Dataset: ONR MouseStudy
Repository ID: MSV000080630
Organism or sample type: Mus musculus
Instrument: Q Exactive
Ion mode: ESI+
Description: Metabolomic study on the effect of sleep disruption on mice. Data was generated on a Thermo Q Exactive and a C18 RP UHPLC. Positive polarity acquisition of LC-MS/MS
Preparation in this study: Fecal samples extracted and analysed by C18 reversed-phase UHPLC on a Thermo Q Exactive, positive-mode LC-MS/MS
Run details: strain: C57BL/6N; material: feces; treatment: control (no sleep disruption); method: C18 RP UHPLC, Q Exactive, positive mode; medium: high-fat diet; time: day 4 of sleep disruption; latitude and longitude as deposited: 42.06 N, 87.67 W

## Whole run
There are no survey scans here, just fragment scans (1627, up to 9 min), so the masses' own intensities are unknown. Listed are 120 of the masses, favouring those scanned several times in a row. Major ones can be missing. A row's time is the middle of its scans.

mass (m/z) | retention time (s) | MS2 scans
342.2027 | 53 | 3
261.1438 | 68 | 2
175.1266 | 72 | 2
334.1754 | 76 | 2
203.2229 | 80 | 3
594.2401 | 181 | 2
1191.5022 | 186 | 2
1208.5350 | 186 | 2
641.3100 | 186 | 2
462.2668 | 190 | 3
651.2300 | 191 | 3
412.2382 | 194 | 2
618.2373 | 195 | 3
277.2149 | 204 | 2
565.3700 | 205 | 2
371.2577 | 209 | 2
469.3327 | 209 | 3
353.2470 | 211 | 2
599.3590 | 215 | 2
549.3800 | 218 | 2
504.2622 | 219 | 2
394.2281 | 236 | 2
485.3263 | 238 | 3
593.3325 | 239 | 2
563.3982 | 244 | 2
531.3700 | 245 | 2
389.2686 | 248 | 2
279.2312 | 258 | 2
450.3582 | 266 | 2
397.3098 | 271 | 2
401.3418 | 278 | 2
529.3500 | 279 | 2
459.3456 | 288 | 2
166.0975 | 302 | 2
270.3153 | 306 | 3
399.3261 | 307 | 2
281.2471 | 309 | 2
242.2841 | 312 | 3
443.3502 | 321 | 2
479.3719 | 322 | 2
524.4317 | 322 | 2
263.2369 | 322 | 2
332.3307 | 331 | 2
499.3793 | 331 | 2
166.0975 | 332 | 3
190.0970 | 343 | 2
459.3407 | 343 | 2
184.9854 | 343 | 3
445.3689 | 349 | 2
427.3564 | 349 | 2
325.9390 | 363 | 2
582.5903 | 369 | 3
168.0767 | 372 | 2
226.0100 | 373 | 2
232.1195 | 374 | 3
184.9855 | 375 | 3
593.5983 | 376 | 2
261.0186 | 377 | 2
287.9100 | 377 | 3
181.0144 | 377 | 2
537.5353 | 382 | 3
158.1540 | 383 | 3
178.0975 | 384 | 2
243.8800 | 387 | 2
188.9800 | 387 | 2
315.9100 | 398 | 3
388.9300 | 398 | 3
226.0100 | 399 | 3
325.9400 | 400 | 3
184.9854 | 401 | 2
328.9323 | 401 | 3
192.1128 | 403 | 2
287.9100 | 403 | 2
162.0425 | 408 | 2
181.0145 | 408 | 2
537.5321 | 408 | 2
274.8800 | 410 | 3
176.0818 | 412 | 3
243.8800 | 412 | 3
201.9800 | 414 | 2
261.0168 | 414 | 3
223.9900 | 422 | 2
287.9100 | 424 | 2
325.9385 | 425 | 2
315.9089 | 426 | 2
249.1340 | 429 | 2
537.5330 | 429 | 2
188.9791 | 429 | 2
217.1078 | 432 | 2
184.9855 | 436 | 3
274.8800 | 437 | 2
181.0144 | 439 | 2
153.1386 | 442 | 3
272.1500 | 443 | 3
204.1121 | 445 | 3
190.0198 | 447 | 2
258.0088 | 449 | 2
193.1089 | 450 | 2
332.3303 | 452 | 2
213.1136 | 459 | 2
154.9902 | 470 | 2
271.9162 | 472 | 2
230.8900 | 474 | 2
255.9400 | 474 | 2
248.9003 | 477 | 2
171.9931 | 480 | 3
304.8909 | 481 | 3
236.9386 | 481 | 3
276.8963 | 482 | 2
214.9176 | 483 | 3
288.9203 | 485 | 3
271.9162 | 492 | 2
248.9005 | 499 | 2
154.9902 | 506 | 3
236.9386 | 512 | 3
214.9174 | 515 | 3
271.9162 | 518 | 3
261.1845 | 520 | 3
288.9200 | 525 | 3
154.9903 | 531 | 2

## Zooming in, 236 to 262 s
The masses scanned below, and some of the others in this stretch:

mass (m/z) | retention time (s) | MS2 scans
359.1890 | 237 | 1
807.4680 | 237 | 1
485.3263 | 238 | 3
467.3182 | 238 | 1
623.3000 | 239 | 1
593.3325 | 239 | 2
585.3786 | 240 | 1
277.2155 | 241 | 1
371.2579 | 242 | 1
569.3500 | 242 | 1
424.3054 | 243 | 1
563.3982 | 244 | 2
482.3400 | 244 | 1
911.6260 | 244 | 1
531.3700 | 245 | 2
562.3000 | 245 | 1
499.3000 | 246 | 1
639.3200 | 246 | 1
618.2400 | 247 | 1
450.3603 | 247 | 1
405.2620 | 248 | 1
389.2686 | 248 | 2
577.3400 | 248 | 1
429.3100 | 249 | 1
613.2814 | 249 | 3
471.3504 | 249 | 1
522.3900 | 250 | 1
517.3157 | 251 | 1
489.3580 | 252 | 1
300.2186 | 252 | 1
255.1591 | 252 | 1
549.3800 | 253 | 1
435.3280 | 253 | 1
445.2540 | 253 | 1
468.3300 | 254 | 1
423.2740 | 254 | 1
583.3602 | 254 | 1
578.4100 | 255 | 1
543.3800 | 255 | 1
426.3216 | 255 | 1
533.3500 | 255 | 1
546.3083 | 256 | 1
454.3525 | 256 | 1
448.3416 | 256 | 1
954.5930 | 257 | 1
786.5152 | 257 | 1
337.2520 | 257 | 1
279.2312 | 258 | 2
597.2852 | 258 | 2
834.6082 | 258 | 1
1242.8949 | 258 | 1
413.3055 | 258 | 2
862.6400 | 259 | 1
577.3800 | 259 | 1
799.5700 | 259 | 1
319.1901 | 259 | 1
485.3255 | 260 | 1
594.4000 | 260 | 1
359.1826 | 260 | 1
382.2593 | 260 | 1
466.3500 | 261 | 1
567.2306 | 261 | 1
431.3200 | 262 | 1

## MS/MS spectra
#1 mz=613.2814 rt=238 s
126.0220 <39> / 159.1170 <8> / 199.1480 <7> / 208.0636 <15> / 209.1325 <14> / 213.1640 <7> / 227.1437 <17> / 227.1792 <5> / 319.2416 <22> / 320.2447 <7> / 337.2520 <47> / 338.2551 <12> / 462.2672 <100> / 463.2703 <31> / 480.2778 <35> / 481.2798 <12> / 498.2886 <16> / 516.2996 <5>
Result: Tentatively 3-Sulfocholyltaurine, CC(CCC(=O)NCCS(=O)(=O)O)C1CCC2C3C(O)CC4CC(OS(=O)(=O)O)CCC4(C)C3CC(O)C12C or a related isomer (C26H45NO10S2, [M+NH4]+).
Possible structures for C26H45NO10S2 [M+NH4]+ (probability):
  3-Sulfocholyltaurine, CC(CCC(=O)NCCS(=O)(=O)O)C1CCC2C3C(O)CC4CC(OS(=O)(=O)O)CCC4(C)C3CC(O)C12C 0.28
  CC(CCC(=O)NCCS(=O)(=O)O)C1CCC2C3C(OS(=O)(=O)O)CC4CC(O)CCC4(C)C3CC(O)C12C 0.14
  CC(CCC(=O)NCCS(=O)(=O)O)C1CCC2C3C(O)CC4CC(O)CCC4(C)C3CC(OS(=O)(=O)O)C12C (in silico) 0.03
  none of these 0.55
Fragment ions:
  126.0220: C2H8NO3S+
  159.1170: C12H15+
  199.1480: C15H19+
  208.0636: C7H14NO4S+
  213.1640: C16H21+
  227.1437: C16H19O+
  227.1792: C17H23+
  462.2672: C22H40NO9+
  480.2778: C22H42NO10+
  498.2886: C23H48NO6S2+
  516.2996: C26H46NO7S+

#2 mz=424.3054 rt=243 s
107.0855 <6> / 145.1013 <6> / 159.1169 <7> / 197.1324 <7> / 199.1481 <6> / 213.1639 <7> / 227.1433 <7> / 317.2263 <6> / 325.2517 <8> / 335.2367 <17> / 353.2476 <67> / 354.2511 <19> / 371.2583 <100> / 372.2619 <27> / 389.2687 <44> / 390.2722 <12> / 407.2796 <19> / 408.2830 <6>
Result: Likely 3-alpha-7-beta-12-keto, CC(CCC(=O)O)C1CCC2C3C(O)CC4CC(O)CCC4(C)C3CC(=O)C12C or a close isomer (C24H38O5, [M+NH4]+).
Possible structures for C24H38O5 [M+NH4]+ (probability):
  3-alpha-7-beta-12-keto, CC(CCC(=O)O)C1CCC2C3C(O)CC4CC(O)CCC4(C)C3CC(=O)C12C 0.47
  CC(CCC(=O)O)C1CCC2C3C(=O)C(O)C4CC(O)CCC4(C)C3CCC12C 0.05
  3alpha,12beta-Dihydroxy-11-oxo-5beta-cholan-24-oic Acid, CC(CCC(=O)O)C1CCC2C3CCC4CC(O)CCC4(C)C3C(=O)C(O)C12C 0.04
  CC(CCC(=O)O)C1CCC2C3OC(=O)CC4CC(O)CCC4(C)C3CCC12C 0.03
  CC(CCC(=O)O)C1CC(=O)C2C3CCC4CC(O)CCC4(C)C3CC(O)C12C 0.03
  none of these 0.38
Fragment ions:
  107.0855: C8H11+
  145.1013: C11H13+
  159.1169: C12H15+
  197.1324: C15H17+
  199.1481: C15H19+
  213.1639: C16H21+
  227.1433: C16H19O+
  325.2517: C23H33O+
  335.2367: C24H31O+
  353.2476: C24H33O2+
  371.2583: C24H35O3+
  389.2687: C24H37O4+
  407.2796: C24H39O5+

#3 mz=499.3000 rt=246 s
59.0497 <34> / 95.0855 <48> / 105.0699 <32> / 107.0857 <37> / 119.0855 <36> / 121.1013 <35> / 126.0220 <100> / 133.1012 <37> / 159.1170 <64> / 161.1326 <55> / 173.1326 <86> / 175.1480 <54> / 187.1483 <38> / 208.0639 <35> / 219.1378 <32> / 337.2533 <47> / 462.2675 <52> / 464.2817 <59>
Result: Best ion formula, uncertain: C28H44NaO6+. The call may need more than this one scan.
Fragment ions:
  59.0497: C3H7O+
  95.0855: C7H11+
  105.0699: C8H9+
  107.0857: C8H11+
  119.0855: C9H11+
  121.1013: C9H13+
  133.1012: C10H13+
  159.1170: C12H15+
  161.1326: C12H17+
  173.1326: C13H17+
  175.1480: C13H19+
  187.1483: C14H19+
  219.1378: C14H19O2+
  337.2533: C24H33O+

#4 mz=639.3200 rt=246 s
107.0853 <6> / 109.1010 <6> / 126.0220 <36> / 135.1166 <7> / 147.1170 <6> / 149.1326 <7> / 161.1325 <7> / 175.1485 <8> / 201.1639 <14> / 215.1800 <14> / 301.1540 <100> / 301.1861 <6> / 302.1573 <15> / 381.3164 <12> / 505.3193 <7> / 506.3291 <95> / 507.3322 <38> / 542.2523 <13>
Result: Small ions: 161.1325 C12H17+, 149.1326 C11H17+, 147.1170 C11H15+, 135.1166 C10H15+, 109.1010 C8H13+, 107.0853 C8H11+.

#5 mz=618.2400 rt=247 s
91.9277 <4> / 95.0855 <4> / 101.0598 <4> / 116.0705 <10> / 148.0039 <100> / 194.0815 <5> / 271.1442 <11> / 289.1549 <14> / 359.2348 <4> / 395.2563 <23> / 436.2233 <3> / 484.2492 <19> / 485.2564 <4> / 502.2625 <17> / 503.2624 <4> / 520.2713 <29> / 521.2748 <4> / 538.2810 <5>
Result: Tentatively 3-Sulfocholyltaurine, CC(CCC(=O)NCCS(=O)(=O)O)C1CCC2C3C(O)CC4CC(OS(=O)(=O)O)CCC4(C)C3CC(O)C12C or a related isomer (C26H45NO10S2, [M+Na]+).
Possible structures for C26H45NO10S2 [M+Na]+ (probability):
  3-Sulfocholyltaurine, CC(CCC(=O)NCCS(=O)(=O)O)C1CCC2C3C(O)CC4CC(OS(=O)(=O)O)CCC4(C)C3CC(O)C12C 0.14
  CC(CCC(=O)NCCS(=O)(=O)O)C1CCC2C3C(OS(=O)(=O)O)CC4CC(O)CCC4(C)C3CC(O)C12C 0.09
  CC(CCC(=O)NCCS(=O)(=O)O)C1CCC2C3C(OS(=O)(=O)O)C(O)C4CC(O)CCC4(C)C3CCC12C 0.07
  none of these 0.70
Fragment ions:
  95.0855: C7H11+
  101.0598: C5H9O2+
  116.0705: C5H10NO2+
  194.0815: C10H12NO3+
  520.2713: C26H43NNaO6S+
  538.2810: C26H45NNaO7S+

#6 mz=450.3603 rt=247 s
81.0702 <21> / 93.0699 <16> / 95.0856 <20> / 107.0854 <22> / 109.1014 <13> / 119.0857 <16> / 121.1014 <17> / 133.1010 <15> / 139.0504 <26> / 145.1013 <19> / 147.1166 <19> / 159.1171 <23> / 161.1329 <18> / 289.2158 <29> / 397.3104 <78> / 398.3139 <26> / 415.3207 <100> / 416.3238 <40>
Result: Ion C27H48NO4+, likely [M+NH4]+ of C27H44O4; structure open.
Possible structures for C27H44O4 [M+NH4]+ (probability):
  3beta,7alpha-Dihydroxy-5-cholestenoate, CC(CCCC(C)C1CCC2C3C(O)C=C4CC(O)CCC4(C)C3CCC12C)C(=O)O 0.17
  CC(CCCC(C)C1CCC2C3=CCC4CC(O)CCC4(C)C3CC(O)C21C)C(=O)O (in silico) 0.03
  none of these 0.80
Fragment ions:
  81.0702: C6H9+
  93.0699: C7H9+
  95.0856: C7H11+
  107.0854: C8H11+
  109.1014: C8H13+
  119.0857: C9H11+
  121.1014: C9H13+
  133.1010: C10H13+
  145.1013: C11H13+
  147.1166: C11H15+
  159.1171: C12H15+
  161.1329: C12H17+
  289.2158: C19H29O2+
  397.3104: C27H41O2+
  415.3207: C27H43O3+

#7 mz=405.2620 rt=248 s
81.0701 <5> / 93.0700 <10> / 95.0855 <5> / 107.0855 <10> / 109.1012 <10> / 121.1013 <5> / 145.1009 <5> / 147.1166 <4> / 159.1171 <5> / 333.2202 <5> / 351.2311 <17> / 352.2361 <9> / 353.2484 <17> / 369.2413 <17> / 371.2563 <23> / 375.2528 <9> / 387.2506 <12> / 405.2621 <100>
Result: The ion is C24H37O5+.
Fragment ions:
  81.0701: C6H9+
  93.0700: C7H9+
  95.0855: C7H11+
  107.0855: C8H11+
  109.1012: C8H13+
  121.1013: C9H13+
  145.1009: C11H13+
  147.1166: C11H15+
  159.1171: C12H15+
  333.2202: C24H29O+
  351.2311: C24H31O2+
  369.2413: C24H33O3+
  375.2528: C23H35O4+
  387.2506: C24H35O4+
  405.2621: precursor

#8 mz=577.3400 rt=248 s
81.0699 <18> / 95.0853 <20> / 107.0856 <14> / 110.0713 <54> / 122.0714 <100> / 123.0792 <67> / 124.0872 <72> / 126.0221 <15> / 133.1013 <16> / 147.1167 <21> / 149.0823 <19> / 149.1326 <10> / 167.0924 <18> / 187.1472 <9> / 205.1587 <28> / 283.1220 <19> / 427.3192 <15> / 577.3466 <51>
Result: Small ions: 149.1326 C11H17+, 147.1167 C11H15+, 133.1013 C10H13+, 107.0856 C8H11+, 95.0853 C7H11+, 81.0699 C6H9+.

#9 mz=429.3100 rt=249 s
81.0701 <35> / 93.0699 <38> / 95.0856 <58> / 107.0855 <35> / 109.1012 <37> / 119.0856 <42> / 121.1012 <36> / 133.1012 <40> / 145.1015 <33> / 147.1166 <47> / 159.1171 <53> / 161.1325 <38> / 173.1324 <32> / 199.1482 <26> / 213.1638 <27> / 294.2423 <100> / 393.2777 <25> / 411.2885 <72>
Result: Small ions: 173.1324 C13H17+, 161.1325 C12H17+, 159.1171 C12H15+, 147.1166 C11H15+, 145.1015 C11H13+, 133.1012 C10H13+, 121.1012 C9H13+, 119.0856 C9H11+, 109.1012 C8H13+, 107.0855 C8H11+, 95.0856 C7H11+, 93.0699 C7H9+, 81.0701 C6H9+.

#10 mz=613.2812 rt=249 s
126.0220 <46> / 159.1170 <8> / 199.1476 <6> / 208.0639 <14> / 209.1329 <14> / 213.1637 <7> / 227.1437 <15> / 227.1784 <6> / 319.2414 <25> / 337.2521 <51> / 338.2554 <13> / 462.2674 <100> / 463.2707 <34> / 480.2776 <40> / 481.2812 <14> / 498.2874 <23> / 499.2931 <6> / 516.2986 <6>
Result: Tentatively 3-Sulfocholyltaurine, CC(CCC(=O)NCCS(=O)(=O)O)C1CCC2C3C(O)CC4CC(OS(=O)(=O)O)CCC4(C)C3CC(O)C12C or a related isomer (C26H45NO10S2, [M+NH4]+).
Possible structures for C26H45NO10S2 [M+NH4]+ (probability):
  3-Sulfocholyltaurine, CC(CCC(=O)NCCS(=O)(=O)O)C1CCC2C3C(O)CC4CC(OS(=O)(=O)O)CCC4(C)C3CC(O)C12C 0.28
  CC(CCC(=O)NCCS(=O)(=O)O)C1CCC2C3C(OS(=O)(=O)O)CC4CC(O)CCC4(C)C3CC(O)C12C 0.14
  CC(CCC(=O)NCCS(=O)(=O)O)C1CCC2C3C(O)CC4CC(O)CCC4(C)C3CC(OS(=O)(=O)O)C12C (in silico) 0.03
  none of these 0.55
Fragment ions:
  126.0220: C2H8NO3S+
  159.1170: C12H15+
  199.1476: C15H19+
  208.0639: C7H14NO4S+
  213.1637: C16H21+
  227.1437: C16H19O+
  227.1784: C17H23+
  462.2674: C22H40NO9+
  480.2776: C22H42NO10+
  516.2986: C26H46NO7S+

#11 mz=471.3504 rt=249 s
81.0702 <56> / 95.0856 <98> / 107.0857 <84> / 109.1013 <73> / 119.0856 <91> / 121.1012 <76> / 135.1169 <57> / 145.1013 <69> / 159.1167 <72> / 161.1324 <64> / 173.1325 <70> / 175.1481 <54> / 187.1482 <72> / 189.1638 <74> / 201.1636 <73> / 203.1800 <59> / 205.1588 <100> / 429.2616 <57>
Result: Ranked ion formulas (unconfirmed): C27H51O4S+ 0.41. Small ions: 173.1325 C13H17+, 161.1324 C12H17+, 159.1167 C12H15+, 145.1013 C11H13+, 135.1169 C10H15+, 121.1012 C9H13+, 119.0856 C9H11+, 109.1013 C8H13+, 107.0857 C8H11+, 95.0856 C7H11+, 81.0702 C6H9+.

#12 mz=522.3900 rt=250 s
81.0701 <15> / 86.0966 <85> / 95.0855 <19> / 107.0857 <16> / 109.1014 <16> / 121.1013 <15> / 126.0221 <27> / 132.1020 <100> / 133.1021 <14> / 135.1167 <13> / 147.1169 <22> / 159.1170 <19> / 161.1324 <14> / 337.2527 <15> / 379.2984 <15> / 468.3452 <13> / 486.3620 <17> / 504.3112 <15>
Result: Ranked ion formulas (unconfirmed): C27H57NO6P+ 0.45; C29H52N3O5+ 0.19. Small ions: 161.1324 C12H17+, 159.1170 C12H15+, 147.1169 C11H15+, 135.1167 C10H15+, 133.1021 C10H13+, 121.1013 C9H13+, 109.1014 C8H13+, 107.0857 C8H11+, 95.0855 C7H11+, 86.0966 C5H12N+, 81.0701 C6H9+.

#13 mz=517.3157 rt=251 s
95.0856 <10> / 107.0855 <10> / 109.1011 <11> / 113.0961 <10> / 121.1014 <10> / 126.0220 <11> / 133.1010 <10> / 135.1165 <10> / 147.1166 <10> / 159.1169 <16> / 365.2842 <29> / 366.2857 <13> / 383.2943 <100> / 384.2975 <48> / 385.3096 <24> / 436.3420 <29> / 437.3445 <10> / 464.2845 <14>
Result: Ion C30H45O7+, likely [M+H]+ of C30H44O7; structure open. This scan alone may not settle the call.
Fragment ions:
  95.0856: C7H11+
  107.0855: C8H11+
  109.1011: C8H13+
  113.0961: C7H13O+
  121.1014: C9H13+
  133.1010: C10H13+
  135.1165: C10H15+
  147.1166: C11H15+
  159.1169: C12H15+
  365.2842: C26H37O+
  383.2943: C26H39O2+
  385.3096: C26H41O2+

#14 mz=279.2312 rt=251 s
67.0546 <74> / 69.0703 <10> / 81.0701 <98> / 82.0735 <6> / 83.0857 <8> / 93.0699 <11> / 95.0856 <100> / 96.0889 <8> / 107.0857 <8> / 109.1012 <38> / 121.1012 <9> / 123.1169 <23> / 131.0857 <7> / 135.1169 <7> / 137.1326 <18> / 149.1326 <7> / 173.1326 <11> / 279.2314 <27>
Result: The ion is C18H31O2+. Likely class: Fatty Acyls.
Fragment ions:
  67.0546: C5H7+
  69.0703: C5H9+
  81.0701: C6H9+
  83.0857: C6H11+
  93.0699: C7H9+
  95.0856: C7H11+
  107.0857: C8H11+
  109.1012: C8H13+
  121.1012: C9H13+
  123.1169: C9H15+
  131.0857: C10H11+
  135.1169: C10H15+
  137.1326: C10H17+
  149.1326: C11H17+
  279.2314: precursor

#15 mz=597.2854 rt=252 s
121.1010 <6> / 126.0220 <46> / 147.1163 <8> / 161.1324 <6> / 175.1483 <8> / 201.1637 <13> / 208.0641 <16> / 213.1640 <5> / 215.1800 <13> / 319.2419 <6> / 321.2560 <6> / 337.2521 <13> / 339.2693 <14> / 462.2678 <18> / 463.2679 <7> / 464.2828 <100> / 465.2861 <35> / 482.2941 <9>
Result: Tentatively Taurochenodeoxycholic acid 3-sulfate, CC(CCC(=O)NCCS(=O)(=O)O)C1CCC2C3C(O)CC4CC(OS(=O)(=O)O)CCC4(C)C3CCC12C or a related isomer (C26H45NO9S2, [M+NH4]+).
Possible structures for C26H45NO9S2 [M+NH4]+ (probability):
  Taurochenodeoxycholic acid 3-sulfate, CC(CCC(=O)NCCS(=O)(=O)O)C1CCC2C3C(O)CC4CC(OS(=O)(=O)O)CCC4(C)C3CCC12C 0.18
  Taurochenodeoxycholic acid 7-sulfate, CC(CCC(=O)NCCS(=O)(=O)O)C1CCC2C3C(OS(=O)(=O)O)CC4CC(O)CCC4(C)C3CCC12C 0.04
  none of these 0.78
Fragment ions:
  121.1010: C9H13+
  126.0220: C2H8NO3S+
  147.1163: C11H15+
  161.1324: C12H17+
  175.1483: C13H19+
  201.1637: C15H21+
  208.0641: C7H14NO4S+
  213.1640: C16H21+
  215.1800: C16H23+
  339.2693: C24H35O+
  464.2828: C22H42NO9+
  482.2941: C23H48NO5S2+

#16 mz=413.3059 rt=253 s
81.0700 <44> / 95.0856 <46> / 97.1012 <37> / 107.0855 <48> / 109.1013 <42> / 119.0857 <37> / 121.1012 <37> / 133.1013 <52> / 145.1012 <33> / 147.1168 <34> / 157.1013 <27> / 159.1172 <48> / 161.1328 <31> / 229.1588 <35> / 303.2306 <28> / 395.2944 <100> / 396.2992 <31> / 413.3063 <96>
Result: The ion is C27H41O3+. Likely class: Steroids and steroid derivatives.
Fragment ions:
  81.0700: C6H9+
  95.0856: C7H11+
  97.1012: C7H13+
  107.0855: C8H11+
  109.1013: C8H13+
  119.0857: C9H11+
  121.1012: C9H13+
  133.1013: C10H13+
  145.1012: C11H13+
  147.1168: C11H15+
  157.1013: C12H13+
  159.1172: C12H15+
  161.1328: C12H17+
  229.1588: C16H21O+
  303.2306: C20H31O2+
  395.2944: C27H39O2+
  413.3063: precursor

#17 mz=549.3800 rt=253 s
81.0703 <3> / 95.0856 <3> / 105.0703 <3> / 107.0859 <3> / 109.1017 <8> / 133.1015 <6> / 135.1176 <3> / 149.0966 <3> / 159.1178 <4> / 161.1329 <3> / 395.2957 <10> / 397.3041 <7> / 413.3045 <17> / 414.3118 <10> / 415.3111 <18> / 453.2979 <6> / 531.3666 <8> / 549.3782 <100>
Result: Ranked ion formulas (unconfirmed): C33H49N4O3+ 0.29. Small ions: 161.1329 C12H17+, 159.1178 C12H15+, 149.0966 C10H13O+, 135.1176 C10H15+, 133.1015 C10H13+, 109.1017 C8H13+, 107.0859 C8H11+, 105.0703 C8H9+, 95.0856 C7H11+, 81.0703 C6H9+.

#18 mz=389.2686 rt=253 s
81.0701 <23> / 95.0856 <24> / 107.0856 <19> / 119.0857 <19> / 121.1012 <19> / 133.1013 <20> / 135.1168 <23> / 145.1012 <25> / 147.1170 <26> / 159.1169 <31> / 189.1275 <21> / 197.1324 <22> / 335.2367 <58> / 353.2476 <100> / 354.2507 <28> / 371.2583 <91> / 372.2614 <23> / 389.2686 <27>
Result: Elutes with scan 2, and together they fit one molecule, C24H38O5, as [M+NH4]+ there and [M+H-H2O]+ here. That would make the ion C24H37O4+.
Possible structures (probability):
  3beta,7alpha,12alpha-Trihydroxychol-5-en-24-oic Acid, CC(CCC(=O)O)C1CCC2C3C(O)C=C4CC(O)CCC4(C)C3CC(O)C12C as [M+H-H2O]+ 0.11
  CC(CCC(=O)O)C1CCC2C3C(O)C(O)C4CC(O)CCC4(C)C3CC(O)C12C as [M+H-2H2O]+ 0.05
  CC(CCC(=O)O)C1CCC2C3C(=O)C(O)C4CC(O)CCC4(C)C3CCC12C as [M+H-H2O]+ 0.04
  none of these 0.80
Fragment ions:
  81.0701: C6H9+
  95.0856: C7H11+
  107.0856: C8H11+
  119.0857: C9H11+
  121.1012: C9H13+
  133.1013: C10H13+
  135.1168: C10H15+
  145.1012: C11H13+
  147.1170: C11H15+
  159.1169: C12H15+
  189.1275: C13H17O+
  197.1324: C15H17+
  335.2367: C24H31O+
  353.2476: C24H33O2+
  371.2583: C24H35O3+
  389.2686: precursor

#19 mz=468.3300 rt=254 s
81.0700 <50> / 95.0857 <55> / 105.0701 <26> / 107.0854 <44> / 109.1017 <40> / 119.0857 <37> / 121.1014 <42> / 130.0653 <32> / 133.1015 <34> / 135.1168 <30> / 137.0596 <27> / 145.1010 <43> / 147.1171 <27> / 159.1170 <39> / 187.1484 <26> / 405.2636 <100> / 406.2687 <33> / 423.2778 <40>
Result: The ion is C26H46NO6+.
Fragment ions:
  81.0700: C6H9+
  95.0857: C7H11+
  105.0701: C8H9+
  107.0854: C8H11+
  109.1017: C8H13+
  119.0857: C9H11+
  121.1014: C9H13+
  130.0653: C9H8N+
  133.1015: C10H13+
  135.1168: C10H15+
  137.0596: C8H9O2+
  145.1010: C11H13+
  147.1171: C11H15+
  159.1170: C12H15+
  187.1484: C14H19+
  405.2636: C24H37O5+

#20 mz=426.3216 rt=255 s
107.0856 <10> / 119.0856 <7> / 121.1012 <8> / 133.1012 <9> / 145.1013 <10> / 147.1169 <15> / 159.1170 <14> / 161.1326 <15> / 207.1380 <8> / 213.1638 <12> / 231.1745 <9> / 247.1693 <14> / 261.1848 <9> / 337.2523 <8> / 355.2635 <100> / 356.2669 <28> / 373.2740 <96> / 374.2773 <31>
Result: [M+NH4]+ of cholic acid (C24H40O5); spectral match. CC(CCC(=O)O)C1CCC2C3C(O)CC4CC(O)CCC4(C)C3CC(O)C12C.
Fragment ions:
  107.0856: C8H11+
  119.0856: C9H11+
  121.1012: C9H13+
  133.1012: C10H13+
  145.1013: C11H13+
  147.1169: C11H15+
  159.1170: C12H15+
  161.1326: C12H17+
  213.1638: C16H21+
  337.2523: C24H33O+
  355.2635: C24H35O2+
  373.2740: C24H37O3+

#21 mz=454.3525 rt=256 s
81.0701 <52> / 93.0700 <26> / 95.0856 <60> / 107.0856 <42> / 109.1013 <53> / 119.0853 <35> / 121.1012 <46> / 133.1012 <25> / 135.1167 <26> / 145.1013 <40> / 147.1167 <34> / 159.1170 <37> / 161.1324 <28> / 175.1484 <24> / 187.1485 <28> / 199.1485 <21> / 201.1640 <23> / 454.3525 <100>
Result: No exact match. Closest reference: a known compound, CCC1C(O)C2C(CC(O)C3(C)C(C(C)CC(C)C(=O)O)CCC23)C2(C)CCC(O)CC12 ([M+NH4]+ 468.3684), shifted by -14.0157 (-CH2). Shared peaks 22, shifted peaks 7. Ion C26H48NO5+, neutral C26H44O5. Treat the relationship as a lead only.
Fragment ions:
  81.0701: C6H9+
  93.0700: C7H9+
  95.0856: C7H11+
  107.0856: C8H11+
  109.1013: C8H13+
  119.0853: C9H11+
  121.1012: C9H13+
  133.1012: C10H13+
  135.1167: C10H15+
  145.1013: C11H13+
  147.1167: C11H15+
  159.1170: C12H15+
  161.1324: C12H17+
  175.1484: C13H19+
  187.1485: C14H19+
  199.1485: C15H19+
  201.1640: C15H21+
  454.3525: precursor

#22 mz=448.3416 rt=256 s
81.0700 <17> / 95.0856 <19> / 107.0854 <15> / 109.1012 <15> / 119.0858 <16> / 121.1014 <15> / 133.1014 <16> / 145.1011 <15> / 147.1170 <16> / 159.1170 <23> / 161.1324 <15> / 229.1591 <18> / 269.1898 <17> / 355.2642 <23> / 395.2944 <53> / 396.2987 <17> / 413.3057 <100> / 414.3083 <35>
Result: Tentatively CC(CCCC(C)C1CCC2C3C(O)CC4=CC(=O)CCC4(C)C3CCC12C)C(=O)O or a related isomer (C27H42O4, [M+NH4]+).
Possible structures for C27H42O4 [M+NH4]+ (probability):
  CC(CCCC(C)C1CCC2C3C(O)CC4=CC(=O)CCC4(C)C3CCC12C)C(=O)O 0.27
  none of these 0.73
Fragment ions:
  81.0700: C6H9+
  95.0856: C7H11+
  107.0854: C8H11+
  109.1012: C8H13+
  119.0858: C9H11+
  121.1014: C9H13+
  133.1014: C10H13+
  145.1011: C11H13+
  147.1170: C11H15+
  159.1170: C12H15+
  161.1324: C12H17+
  229.1591: C16H21O+
  355.2642: C24H35O2+
  395.2944: C27H39O2+
  413.3057: C27H41O3+

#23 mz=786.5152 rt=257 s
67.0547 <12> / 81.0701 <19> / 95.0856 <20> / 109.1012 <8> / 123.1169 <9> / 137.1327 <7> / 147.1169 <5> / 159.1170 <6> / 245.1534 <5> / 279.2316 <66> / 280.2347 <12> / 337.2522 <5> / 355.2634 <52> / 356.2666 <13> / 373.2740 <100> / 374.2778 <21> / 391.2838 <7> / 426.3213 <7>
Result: Small ions: 159.1170 C12H15+, 137.1327 C10H17+, 123.1169 C9H15+, 109.1012 C8H13+, 95.0856 C7H11+, 81.0701 C6H9+, 67.0547 C5H7+.

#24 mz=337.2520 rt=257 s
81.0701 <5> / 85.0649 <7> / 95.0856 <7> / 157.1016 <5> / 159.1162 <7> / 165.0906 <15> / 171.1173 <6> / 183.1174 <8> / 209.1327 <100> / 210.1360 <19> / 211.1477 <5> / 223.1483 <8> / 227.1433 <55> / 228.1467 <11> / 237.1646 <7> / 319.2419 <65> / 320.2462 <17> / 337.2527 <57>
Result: Best ion formula, uncertain: C24H33O+. May be an in-source fragment.
Fragment ions:
  81.0701: C6H9+
  85.0649: C5H9O+
  95.0856: C7H11+
  157.1016: C12H13+
  159.1162: C12H15+
  171.1173: C13H15+
  183.1174: C14H15+
  209.1327: C16H17+
  211.1477: C16H19+
  223.1483: C17H19+
  227.1433: C16H19O+
  237.1646: C18H21+
  319.2419: C24H31+
  337.2527: precursor

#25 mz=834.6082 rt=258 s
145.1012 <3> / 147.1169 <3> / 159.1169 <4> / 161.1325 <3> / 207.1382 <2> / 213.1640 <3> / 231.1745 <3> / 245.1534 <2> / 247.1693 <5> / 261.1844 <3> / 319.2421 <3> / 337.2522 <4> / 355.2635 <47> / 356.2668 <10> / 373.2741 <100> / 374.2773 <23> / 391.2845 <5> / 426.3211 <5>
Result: Elutes with scan 20, and the two masses fit one molecule, C24H40O5, as [M+NH4]+ there and [2M+NH4]+ here. The ion is then C48H84NO10+.
Fragment ions:
  159.1169: C12H15+
  247.1693: C16H23O2+
  337.2522: C24H33O+
  355.2635: C24H35O2+
  373.2741: C24H37O3+
  391.2845: C24H39O4+
  426.3211: C24H44NO5+

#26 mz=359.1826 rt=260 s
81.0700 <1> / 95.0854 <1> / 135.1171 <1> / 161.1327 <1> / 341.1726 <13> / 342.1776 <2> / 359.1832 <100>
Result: Ion C19H28NaO5+, likely [M+Na]+ of C19H28O5; structure open.
Fragment ions:
  81.0700: C6H9+
  95.0854: C7H11+
  135.1171: C10H15+
  161.1327: C12H17+
  341.1726: C19H26NaO4+
  359.1832: precursor

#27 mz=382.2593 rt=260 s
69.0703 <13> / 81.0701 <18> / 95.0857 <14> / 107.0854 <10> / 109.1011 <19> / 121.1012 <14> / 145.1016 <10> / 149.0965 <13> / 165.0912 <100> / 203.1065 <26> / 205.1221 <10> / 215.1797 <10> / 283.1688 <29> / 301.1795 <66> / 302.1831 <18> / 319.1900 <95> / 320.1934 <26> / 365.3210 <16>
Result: Ion C21H36NO5+, likely [M+NH4]+ of C21H32O5; structure open.
Fragment ions:
  69.0703: C5H9+
  81.0701: C6H9+
  95.0857: C7H11+
  107.0854: C8H11+
  109.1011: C8H13+
  121.1012: C9H13+
  145.1016: C11H13+
  149.0965: C10H13O+
  165.0912: C10H13O2+
  203.1065: C13H15O2+
  205.1221: C13H17O2+
  215.1797: C16H23+
  283.1688: C19H23O2+
  301.1795: C19H25O3+
  319.1900: C19H27O4+

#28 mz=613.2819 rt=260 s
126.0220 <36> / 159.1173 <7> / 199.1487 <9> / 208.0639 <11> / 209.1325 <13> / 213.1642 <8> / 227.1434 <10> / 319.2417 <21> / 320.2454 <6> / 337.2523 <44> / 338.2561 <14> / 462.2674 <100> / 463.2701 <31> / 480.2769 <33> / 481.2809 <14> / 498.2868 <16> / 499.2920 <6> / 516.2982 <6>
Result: Tentatively 3-Sulfocholyltaurine, CC(CCC(=O)NCCS(=O)(=O)O)C1CCC2C3C(O)CC4CC(OS(=O)(=O)O)CCC4(C)C3CC(O)C12C or a related isomer (C26H45NO10S2, [M+NH4]+).
Possible structures for C26H45NO10S2 [M+NH4]+ (probability):
  3-Sulfocholyltaurine, CC(CCC(=O)NCCS(=O)(=O)O)C1CCC2C3C(O)CC4CC(OS(=O)(=O)O)CCC4(C)C3CC(O)C12C 0.28
  CC(CCC(=O)NCCS(=O)(=O)O)C1CCC2C3C(OS(=O)(=O)O)CC4CC(O)CCC4(C)C3CC(O)C12C 0.14
  CC(CCC(=O)NCCS(=O)(=O)O)C1CCC2C3C(O)CC4CC(O)CCC4(C)C3CC(OS(=O)(=O)O)C12C (in silico) 0.03
  none of these 0.55
Fragment ions:
  126.0220: C2H8NO3S+
  159.1173: C12H15+
  199.1487: C15H19+
  208.0639: C7H14NO4S+
  213.1642: C16H21+
  227.1434: C16H19O+
  462.2674: C22H40NO9+
  516.2982: C26H46NO7S+

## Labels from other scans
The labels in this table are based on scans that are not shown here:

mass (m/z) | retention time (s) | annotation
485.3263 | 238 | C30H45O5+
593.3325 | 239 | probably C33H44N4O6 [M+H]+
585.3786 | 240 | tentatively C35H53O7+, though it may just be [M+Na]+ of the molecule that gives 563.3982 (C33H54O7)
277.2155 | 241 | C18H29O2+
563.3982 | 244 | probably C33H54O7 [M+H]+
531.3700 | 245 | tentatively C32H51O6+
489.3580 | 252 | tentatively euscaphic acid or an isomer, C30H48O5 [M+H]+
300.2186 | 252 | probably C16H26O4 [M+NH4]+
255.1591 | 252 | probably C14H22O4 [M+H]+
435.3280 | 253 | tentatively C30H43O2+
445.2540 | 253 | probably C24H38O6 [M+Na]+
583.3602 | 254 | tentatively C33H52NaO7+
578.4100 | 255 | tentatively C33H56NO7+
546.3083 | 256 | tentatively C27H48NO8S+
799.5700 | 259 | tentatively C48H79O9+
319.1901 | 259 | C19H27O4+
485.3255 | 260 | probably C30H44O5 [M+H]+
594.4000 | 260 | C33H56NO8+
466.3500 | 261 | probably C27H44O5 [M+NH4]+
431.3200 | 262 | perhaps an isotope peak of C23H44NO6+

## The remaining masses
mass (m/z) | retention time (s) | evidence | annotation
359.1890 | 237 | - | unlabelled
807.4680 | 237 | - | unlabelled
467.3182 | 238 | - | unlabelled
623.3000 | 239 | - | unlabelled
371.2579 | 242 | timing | probably [M+H-2H2O]+ of the molecule that gives 424.3054 (likely 3-alpha-7-beta-12-keto or an isomer)
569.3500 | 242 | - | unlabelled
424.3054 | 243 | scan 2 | likely 3-alpha-7-beta-12-keto or an isomer, C24H38O5 [M+NH4]+
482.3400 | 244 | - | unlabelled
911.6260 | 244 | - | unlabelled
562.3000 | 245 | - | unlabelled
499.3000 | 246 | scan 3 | tentatively C28H44NaO6+
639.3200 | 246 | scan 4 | unlabelled
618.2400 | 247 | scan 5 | tentatively 3-Sulfocholyltaurine or an isomer, C26H45NO10S2 [M+Na]+
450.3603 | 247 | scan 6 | probably C27H44O4 [M+NH4]+
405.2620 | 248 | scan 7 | C24H37O5+
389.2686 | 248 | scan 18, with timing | probably [M+H-H2O]+ of the molecule that gives 424.3054 (likely 3-alpha-7-beta-12-keto or an isomer)
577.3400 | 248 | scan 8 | unlabelled
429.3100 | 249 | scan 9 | unlabelled
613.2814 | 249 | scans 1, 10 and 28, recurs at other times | tentatively 3-Sulfocholyltaurine or an isomer, C26H45NO10S2 [M+NH4]+ (perhaps background, or a peak's tail)
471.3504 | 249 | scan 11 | unlabelled
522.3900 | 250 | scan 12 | unlabelled
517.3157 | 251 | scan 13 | probably C30H44O7 [M+H]+
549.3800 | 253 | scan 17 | unlabelled
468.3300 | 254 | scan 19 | C26H46NO6+
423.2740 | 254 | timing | probably [M+H]+ of the molecule that gives 445.2540 (C24H38O6)
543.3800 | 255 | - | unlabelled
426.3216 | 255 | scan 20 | putatively cholic acid, C24H40O5 [M+NH4]+
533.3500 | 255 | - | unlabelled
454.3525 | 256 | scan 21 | probably C26H44O5 [M+NH4]+
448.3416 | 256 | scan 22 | tentatively CC(CCCC(C)C1CCC2C3C(O)CC4=CC(=O)CCC4(C)C3CCC12C)C(=O)O or an isomer, C27H42O4 [M+NH4]+
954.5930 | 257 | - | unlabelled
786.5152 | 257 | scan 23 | unlabelled
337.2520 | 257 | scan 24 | tentatively C24H33O+
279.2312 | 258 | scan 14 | C18H31O2+
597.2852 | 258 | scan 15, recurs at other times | tentatively Taurochenodeoxycholic acid 3-sulfate or an isomer, C26H45NO9S2 [M+NH4]+ (perhaps background, or a peak's tail)
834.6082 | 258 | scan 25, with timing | probably [2M+NH4]+ of the molecule that gives 426.3216 (putatively cholic acid)
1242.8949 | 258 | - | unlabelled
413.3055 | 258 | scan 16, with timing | probably [M+H-H2O]+ of the molecule that gives 448.3416 (C27H42O4)
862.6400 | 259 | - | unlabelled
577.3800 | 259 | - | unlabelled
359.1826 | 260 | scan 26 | probably C19H28O5 [M+Na]+
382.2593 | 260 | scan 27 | probably C21H32O5 [M+NH4]+
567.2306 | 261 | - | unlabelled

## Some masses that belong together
- At 243 s, 3 masses probably come from one molecule, likely 3-alpha-7-beta-12-keto or an isomer (C24H38O5): 424.3054 [M+NH4]+, 389.2686 [M+H-H2O]+ and 371.2579 [M+H-2H2O]+.
- At 253 s, 2 masses probably come from one molecule, C24H38O6: 445.2540 [M+Na]+ and 423.2740 [M+H]+.
- At 255 s, 2 masses probably come from one molecule, putatively cholic acid (C24H40O5): 426.3216 [M+NH4]+ and 834.6082 [2M+NH4]+.
- At 256 s, 2 masses probably come from one molecule, tentatively CC(CCCC(C)C1CCC2C3C(O)CC4=CC(=O)CCC4(C)C3CCC12C)C(=O)O or an isomer (C27H42O4): 448.3416 [M+NH4]+ and 413.3055 [M+H-H2O]+.